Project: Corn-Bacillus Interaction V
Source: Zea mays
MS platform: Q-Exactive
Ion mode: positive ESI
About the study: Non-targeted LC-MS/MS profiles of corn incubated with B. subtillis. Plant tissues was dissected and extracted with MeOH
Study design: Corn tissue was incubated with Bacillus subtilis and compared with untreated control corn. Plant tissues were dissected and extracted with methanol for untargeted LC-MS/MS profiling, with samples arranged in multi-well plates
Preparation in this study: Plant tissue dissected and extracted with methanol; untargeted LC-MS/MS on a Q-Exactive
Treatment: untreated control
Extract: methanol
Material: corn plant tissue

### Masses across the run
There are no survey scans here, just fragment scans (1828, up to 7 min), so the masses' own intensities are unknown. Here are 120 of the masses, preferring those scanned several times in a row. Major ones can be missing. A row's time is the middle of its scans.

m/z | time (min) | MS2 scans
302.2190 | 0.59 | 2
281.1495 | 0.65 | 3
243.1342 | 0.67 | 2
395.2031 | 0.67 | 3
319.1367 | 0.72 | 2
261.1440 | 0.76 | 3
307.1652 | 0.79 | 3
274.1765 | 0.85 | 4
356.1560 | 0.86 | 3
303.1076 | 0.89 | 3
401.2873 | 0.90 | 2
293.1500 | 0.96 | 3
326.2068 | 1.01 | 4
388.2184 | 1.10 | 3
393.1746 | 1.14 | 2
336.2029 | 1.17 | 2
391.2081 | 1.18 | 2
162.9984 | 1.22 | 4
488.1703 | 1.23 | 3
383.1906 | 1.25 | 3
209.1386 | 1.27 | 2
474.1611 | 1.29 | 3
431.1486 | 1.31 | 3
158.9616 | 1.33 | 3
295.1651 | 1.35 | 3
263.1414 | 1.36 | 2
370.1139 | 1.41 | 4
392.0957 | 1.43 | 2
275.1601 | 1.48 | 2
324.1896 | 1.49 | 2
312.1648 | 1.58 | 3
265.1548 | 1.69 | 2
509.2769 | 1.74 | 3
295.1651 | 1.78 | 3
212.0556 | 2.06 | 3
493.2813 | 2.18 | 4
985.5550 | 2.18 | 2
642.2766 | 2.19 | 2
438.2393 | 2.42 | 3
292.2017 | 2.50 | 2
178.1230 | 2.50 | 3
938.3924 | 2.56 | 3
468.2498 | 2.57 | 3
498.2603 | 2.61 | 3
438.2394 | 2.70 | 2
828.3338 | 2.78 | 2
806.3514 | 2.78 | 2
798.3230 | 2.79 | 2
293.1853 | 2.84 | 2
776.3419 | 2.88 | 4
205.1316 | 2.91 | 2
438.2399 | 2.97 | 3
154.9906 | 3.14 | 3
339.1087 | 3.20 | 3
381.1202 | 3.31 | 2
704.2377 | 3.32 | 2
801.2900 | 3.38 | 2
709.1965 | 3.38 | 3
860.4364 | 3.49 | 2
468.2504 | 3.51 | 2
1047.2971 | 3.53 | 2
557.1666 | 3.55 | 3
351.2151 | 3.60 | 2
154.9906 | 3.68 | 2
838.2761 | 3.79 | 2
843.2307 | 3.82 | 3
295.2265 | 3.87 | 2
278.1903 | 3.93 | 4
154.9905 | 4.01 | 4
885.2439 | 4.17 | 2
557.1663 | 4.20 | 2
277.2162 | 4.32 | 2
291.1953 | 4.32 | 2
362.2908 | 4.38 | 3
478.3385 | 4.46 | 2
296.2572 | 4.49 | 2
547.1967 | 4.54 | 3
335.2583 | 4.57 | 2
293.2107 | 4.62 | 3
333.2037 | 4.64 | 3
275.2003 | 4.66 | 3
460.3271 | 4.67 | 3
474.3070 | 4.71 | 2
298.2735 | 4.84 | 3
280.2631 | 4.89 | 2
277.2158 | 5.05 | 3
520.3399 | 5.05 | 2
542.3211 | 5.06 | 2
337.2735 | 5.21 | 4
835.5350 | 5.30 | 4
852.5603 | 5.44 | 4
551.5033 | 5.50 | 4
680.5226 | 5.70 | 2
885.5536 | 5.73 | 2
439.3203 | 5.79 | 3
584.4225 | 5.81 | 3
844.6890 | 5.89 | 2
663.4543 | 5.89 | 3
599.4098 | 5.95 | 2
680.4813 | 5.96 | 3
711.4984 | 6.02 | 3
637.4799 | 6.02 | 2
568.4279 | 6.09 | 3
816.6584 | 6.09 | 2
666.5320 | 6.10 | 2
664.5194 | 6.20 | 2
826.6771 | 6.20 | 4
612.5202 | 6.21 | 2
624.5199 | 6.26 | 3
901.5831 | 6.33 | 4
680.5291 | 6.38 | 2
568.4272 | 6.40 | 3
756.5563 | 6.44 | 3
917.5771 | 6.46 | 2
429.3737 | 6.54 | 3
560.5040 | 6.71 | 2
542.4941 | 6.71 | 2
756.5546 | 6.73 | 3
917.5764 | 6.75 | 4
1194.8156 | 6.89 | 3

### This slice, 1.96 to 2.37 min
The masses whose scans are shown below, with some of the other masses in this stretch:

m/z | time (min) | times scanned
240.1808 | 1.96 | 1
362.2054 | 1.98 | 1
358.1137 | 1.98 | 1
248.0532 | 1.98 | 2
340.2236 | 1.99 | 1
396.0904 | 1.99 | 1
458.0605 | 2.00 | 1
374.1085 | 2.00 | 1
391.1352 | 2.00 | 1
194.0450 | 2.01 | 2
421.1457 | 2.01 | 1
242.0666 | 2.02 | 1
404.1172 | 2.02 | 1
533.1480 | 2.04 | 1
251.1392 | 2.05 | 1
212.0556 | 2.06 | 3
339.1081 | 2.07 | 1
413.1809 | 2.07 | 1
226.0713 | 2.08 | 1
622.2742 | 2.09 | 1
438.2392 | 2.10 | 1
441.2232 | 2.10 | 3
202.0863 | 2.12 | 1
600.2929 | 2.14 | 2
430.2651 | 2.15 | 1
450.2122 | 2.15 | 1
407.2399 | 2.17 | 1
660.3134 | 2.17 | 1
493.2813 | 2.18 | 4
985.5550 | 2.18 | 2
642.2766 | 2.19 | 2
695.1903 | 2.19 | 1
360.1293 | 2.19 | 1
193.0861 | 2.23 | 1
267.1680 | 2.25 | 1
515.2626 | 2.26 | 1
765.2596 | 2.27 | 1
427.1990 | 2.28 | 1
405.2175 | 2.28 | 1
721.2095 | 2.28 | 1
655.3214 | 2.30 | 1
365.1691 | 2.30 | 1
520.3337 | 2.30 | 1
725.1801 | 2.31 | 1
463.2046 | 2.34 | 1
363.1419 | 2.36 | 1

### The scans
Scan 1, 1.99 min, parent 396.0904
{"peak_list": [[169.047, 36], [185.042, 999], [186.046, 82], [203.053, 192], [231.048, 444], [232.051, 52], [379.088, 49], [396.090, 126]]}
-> [M+Na]+ of C15H19NO10; probably DIMBOA + O-Hex, COc1ccc2c(c1)OC(OC1OC(CO)C(O)C(O)C1O)C(=O)N2O or a near isomer. (p = 0.85).
Annotated peaks:
  396.090 C15H19NNaO10+ (precursor)
  231.048 C7H12NaO7+ (C8H7NO3 lost)
  203.053 C6H12NaO6+ (C9H7NO4 lost)
  185.042 C6H10NaO5+

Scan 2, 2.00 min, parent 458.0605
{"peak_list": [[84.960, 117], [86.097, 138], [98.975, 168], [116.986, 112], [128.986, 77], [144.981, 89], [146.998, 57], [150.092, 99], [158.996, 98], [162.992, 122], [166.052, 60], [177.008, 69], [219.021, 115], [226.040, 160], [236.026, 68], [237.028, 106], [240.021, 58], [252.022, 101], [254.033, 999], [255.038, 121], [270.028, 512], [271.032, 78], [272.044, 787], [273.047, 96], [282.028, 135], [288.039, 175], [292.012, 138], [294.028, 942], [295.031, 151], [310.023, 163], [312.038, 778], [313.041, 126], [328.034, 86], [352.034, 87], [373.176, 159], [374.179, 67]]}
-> Precursor loses C6H8O6 to 282.028. Low-mass fragments fit 150.092 C9H12NO+, 86.097 C5H12N+.

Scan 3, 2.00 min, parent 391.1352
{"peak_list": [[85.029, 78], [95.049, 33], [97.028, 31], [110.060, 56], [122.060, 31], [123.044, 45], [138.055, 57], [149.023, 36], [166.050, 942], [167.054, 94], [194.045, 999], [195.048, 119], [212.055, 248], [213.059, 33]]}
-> Appears at about the same time as scan 1, and together they fit one molecule, C15H19NO10, as [M+Na]+ there and [M+NH4]+ here. [M+NH4]+ of C15H19NO10: DIMBOA + O-Hex, COc1ccc2c(c1)OC(OC1OC(CO)C(O)C(O)C1O)C(=O)N2O, or an isomer much like it. (p = 0.90). Class: Organooxygen compounds.
Annotated peaks:
  212.055 C9H10NO5+ (C6H13NO5 lost)
  194.045 C9H8NO4+ (C6H15NO6 lost)
  166.050 C8H8NO3+
  138.055 C7H8NO2+
  123.044 C7H7O2+
  110.060 C6H8NO+
  85.029 C4H5O2+

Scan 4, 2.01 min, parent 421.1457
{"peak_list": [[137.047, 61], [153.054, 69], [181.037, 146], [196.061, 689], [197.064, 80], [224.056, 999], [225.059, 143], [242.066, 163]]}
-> [M+NH4]+ of C16H21NO11; probably COc1ccc2c(c1OC)OC(OC1OC(CO)C(O)C(O)C1O)C(=O)N2O or a near isomer. (p = 0.72). Class: Organooxygen compounds.
Annotated peaks:
  242.066 C10H12NO6+ (C6H13NO5 lost)
  224.056 C10H10NO5+ (C6H15NO6 lost)
  196.061 C9H10NO4+
  181.037 C8H7NO4+•
  153.054 C8H9O3+

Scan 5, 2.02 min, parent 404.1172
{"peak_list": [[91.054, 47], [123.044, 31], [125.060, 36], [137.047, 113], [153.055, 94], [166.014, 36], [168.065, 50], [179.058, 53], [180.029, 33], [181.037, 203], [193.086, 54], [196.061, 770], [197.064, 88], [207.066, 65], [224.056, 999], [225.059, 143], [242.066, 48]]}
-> Tentatively COc1ccc2c(c1OC)OC(OC1OC(CO)C(O)C(O)C1O)C(=O)N2O or a related isomer (C16H21NO11, [M+H]+). (p = 0.58). Class: Organooxygen compounds.
Annotated peaks:
  242.066 C10H12NO6+ (C6H10O5 lost)
  224.056 C10H10NO5+ (C6H12O6 lost)
  207.066 C11H11O4+ (C5H11NO7 lost)
  196.061 C9H10NO4+
  193.086 C11H13O3+
  181.037 C8H7NO4+•
  168.065 C8H10NO3+
  153.055 C8H9O3+
  137.047 C7H7NO2+•
  91.054 C7H7+

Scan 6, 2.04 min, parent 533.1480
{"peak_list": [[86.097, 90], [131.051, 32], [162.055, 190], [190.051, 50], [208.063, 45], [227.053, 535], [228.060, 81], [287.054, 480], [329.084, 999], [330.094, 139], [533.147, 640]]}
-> C20H30NaO15+; most likely C20H30O15 as [M+Na]+. No structure assigned. (p = 0.89). Class: Carboxylic acids and derivatives.
Annotated peaks:
  533.147 C20H30NaO15+ (precursor)
  329.084 C12H18NaO9+
  227.053 C8H12NaO6+
Structure candidates for C20H30O15 [M+Na]+, most likely first:
  CC(=O)OCC1OC(OC2(COC(C)=O)OC(CO)C(O)C2O)C(OC(C)=O)C(OC(C)=O)C1O (12%)
  CC(=O)OCC1OC(OC2(COC(C)=O)OC(CO)C(O)C2O)C(OC(C)=O)C(O)C1OC(C)=O (9%)
  none of these (79%)

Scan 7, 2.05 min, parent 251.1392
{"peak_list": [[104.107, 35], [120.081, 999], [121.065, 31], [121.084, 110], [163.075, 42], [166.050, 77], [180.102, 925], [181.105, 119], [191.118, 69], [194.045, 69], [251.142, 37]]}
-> Tentatively COC(=O)C(Cc1ccccc1)NC(=O)C(C)N or a related isomer (C13H18N2O3, [M+H]+). (p = 0.61). Class: Carboxylic acids and derivatives.
Annotated peaks:
  251.142 C13H19N2O3+ (precursor)
  191.118 C11H15N2O+ (C2H4O2 lost)
  180.102 C10H14NO2+ (C3H5NO lost)
  166.050 C8H8NO3+ (C5H11N lost)
  163.075 C10H11O2+ (C3H8N2O lost)
  120.081 C8H10N+ (C5H9NO3 lost)

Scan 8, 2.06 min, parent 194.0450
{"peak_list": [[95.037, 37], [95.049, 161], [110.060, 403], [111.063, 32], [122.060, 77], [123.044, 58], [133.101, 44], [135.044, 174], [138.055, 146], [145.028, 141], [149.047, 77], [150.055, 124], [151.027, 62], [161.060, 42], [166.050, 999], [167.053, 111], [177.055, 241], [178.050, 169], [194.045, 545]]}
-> Ion formula C9H8NO4+; adduct and structure open. (p = 1.00).
Annotated peaks:
  194.045 C9H8NO4+ (precursor)
  166.050 C8H8NO3+ (CO lost)
  150.055 C8H8NO2+ (CO2 lost)
  138.055 C7H8NO2+ (C2O2 lost)
  135.044 C8H7O2+ (CHNO2 lost)
  123.044 C7H7O2+ (C2HNO2 lost)
  122.060 C7H8NO+ (C2O3 lost)
  110.060 C6H8NO+ (C3O3 lost)
  95.049 C6H7O+ (C3HNO3 lost)

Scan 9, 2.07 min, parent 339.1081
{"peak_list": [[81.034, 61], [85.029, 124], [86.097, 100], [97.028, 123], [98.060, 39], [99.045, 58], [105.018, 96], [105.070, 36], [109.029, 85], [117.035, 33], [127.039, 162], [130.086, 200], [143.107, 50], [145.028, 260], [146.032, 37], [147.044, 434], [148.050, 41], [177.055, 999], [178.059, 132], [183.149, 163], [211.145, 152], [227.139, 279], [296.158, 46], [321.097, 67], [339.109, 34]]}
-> Precursor loses C6H10O5 to 177.055. Low-mass fragments fit 109.029 C6H5O2+, 105.018 C3H5O4+, 86.097 C5H12N+, 85.029 C4H5O2+, 81.034 C5H5O+.

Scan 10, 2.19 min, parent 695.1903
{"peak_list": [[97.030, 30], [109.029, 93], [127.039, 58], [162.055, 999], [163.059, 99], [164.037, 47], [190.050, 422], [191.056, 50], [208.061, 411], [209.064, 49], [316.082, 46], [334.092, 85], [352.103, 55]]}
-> Low-mass fragments fit 127.039 C6H7O3+, 109.029 C6H5O2+.

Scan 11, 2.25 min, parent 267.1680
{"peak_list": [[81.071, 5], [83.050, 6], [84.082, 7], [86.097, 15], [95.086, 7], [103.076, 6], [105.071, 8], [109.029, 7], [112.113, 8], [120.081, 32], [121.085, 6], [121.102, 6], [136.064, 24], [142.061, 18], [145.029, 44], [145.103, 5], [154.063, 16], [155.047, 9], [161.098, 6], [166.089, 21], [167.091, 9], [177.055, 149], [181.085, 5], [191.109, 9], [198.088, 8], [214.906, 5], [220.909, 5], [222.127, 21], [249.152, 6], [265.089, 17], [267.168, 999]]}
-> Tentative composition C12H24N2NaO3+. Another ion of the same compound would help confirm this.

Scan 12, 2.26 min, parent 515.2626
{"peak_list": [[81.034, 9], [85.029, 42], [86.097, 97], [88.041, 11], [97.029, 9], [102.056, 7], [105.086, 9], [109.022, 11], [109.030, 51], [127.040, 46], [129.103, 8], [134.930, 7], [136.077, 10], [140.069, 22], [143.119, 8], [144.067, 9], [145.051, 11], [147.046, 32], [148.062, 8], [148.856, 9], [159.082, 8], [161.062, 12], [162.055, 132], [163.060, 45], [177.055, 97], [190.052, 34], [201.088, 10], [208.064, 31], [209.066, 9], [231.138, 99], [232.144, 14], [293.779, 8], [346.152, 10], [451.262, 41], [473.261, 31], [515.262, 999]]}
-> C28H36N4NaO4+; most likely C28H36N4O4 as [M+Na]+. No structure assigned. Another ion of the same compound would help confirm this. (p = 0.80).
Annotated peaks:
  515.262 C28H36N4NaO4+ (precursor)
  451.262 C27H35N2O4+ (CHN2Na lost)
  346.152 C19H21N3NaO2+ (C9H15NO2 lost)
  231.138 C15H19O2+
  208.064 C13H8N2O+•
  201.088 C11H14NaO2+
  177.055 C10H9O3+
  162.055 C9H8NO2+
  159.082 C11H11O+
  145.051 C7H5N4+
  144.067 C6H10NO3+
  143.119 C7H15N2O+
  140.069 C5H11NNaO2+
  136.077 C8H10NO+
  129.103 C6H13N2O+
  102.056 C4H8NO2+
  97.029 C5H5O2+
  86.097 C5H12N+
  85.029 C4H5O2+
  81.034 C5H5O+

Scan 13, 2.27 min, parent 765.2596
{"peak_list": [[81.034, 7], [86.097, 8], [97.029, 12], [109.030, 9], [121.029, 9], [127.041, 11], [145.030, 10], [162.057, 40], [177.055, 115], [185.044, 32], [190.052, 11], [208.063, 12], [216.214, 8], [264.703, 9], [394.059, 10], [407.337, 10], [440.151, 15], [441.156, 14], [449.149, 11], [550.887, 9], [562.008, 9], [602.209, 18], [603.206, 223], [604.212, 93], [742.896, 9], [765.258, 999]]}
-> Tentatively Eleutheroside E, COc1cc(C2OCC3C(c4cc(OC)c(OC5OC(CO)C(O)C(O)C5O)c(OC)c4)OCC23)cc(OC)c1OC1OC(CO)C(O)C(O)C1O or a related isomer (C34H46O18, [M+Na]+). (p = 0.57). Class: Lignan glycosides.
Annotated peaks:
  765.258 C34H46NaO18+ (precursor)
  603.206 C28H36NaO13+ (C6H10O5 lost)
  449.149 C15H29O15+
  185.044 C8H9O5+
  177.055 C10H9O3+
  97.029 C5H5O2+

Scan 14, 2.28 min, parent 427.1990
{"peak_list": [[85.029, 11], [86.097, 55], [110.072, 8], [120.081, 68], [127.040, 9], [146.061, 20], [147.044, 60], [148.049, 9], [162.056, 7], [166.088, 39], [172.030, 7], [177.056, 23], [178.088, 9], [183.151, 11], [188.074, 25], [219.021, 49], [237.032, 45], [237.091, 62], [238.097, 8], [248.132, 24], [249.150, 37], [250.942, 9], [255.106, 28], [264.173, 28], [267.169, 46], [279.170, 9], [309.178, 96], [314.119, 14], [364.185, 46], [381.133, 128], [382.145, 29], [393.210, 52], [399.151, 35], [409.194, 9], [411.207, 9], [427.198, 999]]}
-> Precursor loses H2S to 393.210. Low-mass fragments fit 120.081 C8H10N+, 86.097 C5H12N+, 85.029 C4H5O2+.

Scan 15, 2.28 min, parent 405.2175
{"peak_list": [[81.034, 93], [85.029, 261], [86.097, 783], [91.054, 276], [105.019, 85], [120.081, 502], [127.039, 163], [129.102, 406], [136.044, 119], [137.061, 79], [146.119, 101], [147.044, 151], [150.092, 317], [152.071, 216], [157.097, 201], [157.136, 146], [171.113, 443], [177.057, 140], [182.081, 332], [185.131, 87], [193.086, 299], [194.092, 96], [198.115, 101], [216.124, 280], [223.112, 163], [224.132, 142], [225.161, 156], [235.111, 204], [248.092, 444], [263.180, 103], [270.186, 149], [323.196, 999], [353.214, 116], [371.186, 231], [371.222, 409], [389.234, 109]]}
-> Low-mass fragments fit 157.097 C7H13N2O2+, 152.071 C8H10NO2+, 150.092 C9H12NO+, 120.081 C8H10N+, 105.019 C3H5O4+, 91.054 C7H7+, 86.097 C5H12N+, 85.029 C4H5O2+, 81.034 C5H5O+.

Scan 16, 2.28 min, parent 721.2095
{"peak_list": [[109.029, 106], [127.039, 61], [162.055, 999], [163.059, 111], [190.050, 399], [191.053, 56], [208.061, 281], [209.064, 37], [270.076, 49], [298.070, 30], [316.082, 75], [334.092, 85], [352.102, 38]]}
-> Tentative composition C32H42KO16+. Another ion of the same compound would help confirm this. Much of the strong signal is not assigned to this ion.

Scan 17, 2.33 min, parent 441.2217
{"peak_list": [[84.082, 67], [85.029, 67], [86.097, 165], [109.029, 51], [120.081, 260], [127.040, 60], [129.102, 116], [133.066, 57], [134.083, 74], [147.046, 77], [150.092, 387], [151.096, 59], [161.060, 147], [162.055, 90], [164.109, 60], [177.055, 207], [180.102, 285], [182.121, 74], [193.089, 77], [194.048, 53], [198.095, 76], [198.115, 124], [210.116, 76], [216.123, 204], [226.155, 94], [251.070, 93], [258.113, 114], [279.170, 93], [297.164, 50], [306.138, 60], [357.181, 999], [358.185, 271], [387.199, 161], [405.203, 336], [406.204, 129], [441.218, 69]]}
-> C21H33N2O8+; most likely C21H32N2O8 as [M+H]+. No structure assigned. (p = 0.78).
Annotated peaks:
  405.203 C21H29N2O6+ (2 H2O lost)
  357.181 C20H25N2O4+
  279.170 C15H23N2O3+ (C6H10O5 lost)
  216.123 C10H18NO4+
  198.115 C13H14N2+•
  180.102 C10H14NO2+
  177.055 C10H9O3+
  162.055 C9H8NO2+
  161.060 C10H9O2+
  150.092 C9H12NO+
  129.102 C6H13N2O+
  127.040 C6H7O3+
  120.081 C8H10N+
  109.029 C6H5O2+
  86.097 C5H12N+
  85.029 C4H5O2+
  84.082 C5H10N+
Structure candidates for C21H32N2O8 [M+H]+, most likely first:
  COC(=O)C(Cc1ccccc1)NC(=O)C(NCC(=O)C(O)C(O)C(O)CO)C(C)C (in silico) (11%)
  COC(=O)C(Cc1ccccc1)NC(=O)C(NCC1(O)OCC(O)C(O)C1O)C(C)C (in silico) (6%)
  none of these (83%)

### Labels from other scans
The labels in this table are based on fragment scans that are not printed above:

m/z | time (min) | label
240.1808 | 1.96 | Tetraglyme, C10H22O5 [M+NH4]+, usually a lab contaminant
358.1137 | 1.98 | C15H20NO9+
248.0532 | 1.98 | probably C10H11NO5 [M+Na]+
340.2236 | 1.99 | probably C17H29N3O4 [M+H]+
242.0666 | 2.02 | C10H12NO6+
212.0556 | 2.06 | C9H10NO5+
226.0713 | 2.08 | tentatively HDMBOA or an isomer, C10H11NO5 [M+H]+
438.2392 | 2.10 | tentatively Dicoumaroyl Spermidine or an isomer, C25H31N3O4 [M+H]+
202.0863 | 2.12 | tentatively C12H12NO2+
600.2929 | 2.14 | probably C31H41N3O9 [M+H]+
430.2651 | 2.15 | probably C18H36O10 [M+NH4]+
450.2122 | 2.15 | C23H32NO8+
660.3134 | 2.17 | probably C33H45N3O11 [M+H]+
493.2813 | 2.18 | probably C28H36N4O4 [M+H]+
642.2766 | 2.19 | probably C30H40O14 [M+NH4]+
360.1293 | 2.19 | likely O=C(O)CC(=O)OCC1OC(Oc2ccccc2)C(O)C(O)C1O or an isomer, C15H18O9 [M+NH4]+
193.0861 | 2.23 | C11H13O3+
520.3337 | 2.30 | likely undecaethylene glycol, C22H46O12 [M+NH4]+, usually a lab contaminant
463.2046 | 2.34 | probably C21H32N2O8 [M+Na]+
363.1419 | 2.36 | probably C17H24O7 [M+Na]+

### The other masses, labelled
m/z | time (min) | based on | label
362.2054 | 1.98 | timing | probably [M+Na]+ of the molecule that gives 340.2236 (C17H29N3O4)
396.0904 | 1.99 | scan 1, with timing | probably [M+Na]+ of the molecule that gives 391.1352 (DIMBOA + O-Hex or an isomer)
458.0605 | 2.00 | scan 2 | unknown
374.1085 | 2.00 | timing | probably [M+H]+ of the molecule that gives 391.1352 (DIMBOA + O-Hex or an isomer)
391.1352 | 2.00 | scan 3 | DIMBOA + O-Hex or an isomer, C15H19NO10 [M+NH4]+
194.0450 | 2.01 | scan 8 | C9H8NO4+
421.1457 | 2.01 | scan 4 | likely COc1ccc2c(c1OC)OC(OC1OC(CO)C(O)C(O)C1O)C(=O)N2O or an isomer, C16H21NO11 [M+NH4]+
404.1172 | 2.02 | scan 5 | tentatively COc1ccc2c(c1OC)OC(OC1OC(CO)C(O)C(O)C1O)C(=O)N2O or an isomer, C16H21NO11 [M+H]+
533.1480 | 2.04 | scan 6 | probably C20H30O15 [M+Na]+
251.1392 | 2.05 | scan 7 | tentatively COC(=O)C(Cc1ccccc1)NC(=O)C(C)N or an isomer, C13H18N2O3 [M+H]+
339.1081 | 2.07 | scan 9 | unknown
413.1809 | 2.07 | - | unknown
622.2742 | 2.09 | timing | probably [M+Na]+ of the molecule that gives 600.2929 (C31H41N3O9)
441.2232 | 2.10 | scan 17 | probably C21H32N2O8 [M+H]+
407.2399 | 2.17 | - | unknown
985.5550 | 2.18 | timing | probably [2M+H]+ of the molecule that gives 493.2813 (C28H36N4O4)
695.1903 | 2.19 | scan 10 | unknown
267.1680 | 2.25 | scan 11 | tentatively C12H24N2NaO3+
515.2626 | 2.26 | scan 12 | probably C28H36N4O4 [M+Na]+
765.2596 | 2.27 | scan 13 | tentatively Eleutheroside E or an isomer, C34H46O18 [M+Na]+
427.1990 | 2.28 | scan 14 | unknown
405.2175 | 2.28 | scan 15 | unknown
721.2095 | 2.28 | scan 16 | tentatively C32H42KO16+ (the spectrum may be mixed)
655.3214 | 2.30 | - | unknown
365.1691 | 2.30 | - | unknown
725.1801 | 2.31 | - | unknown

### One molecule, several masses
- At 1.99 min, 2 masses probably come from one molecule, C17H29N3O4: 340.2236 [M+H]+ and 362.2054 [M+Na]+.
- At 2.00 min, 3 masses probably come from one molecule, DIMBOA + O-Hex or an isomer (C15H19NO10): 391.1352 [M+NH4]+, 374.1085 [M+H]+ and 396.0904 [M+Na]+.
- At 2.14 min, 2 masses probably come from one molecule, C31H41N3O9: 600.2929 [M+H]+ and 622.2742 [M+Na]+.
- At 2.18 min, 2 masses probably come from one molecule, C28H36N4O4: 493.2813 [M+H]+ and 985.5550 [2M+H]+.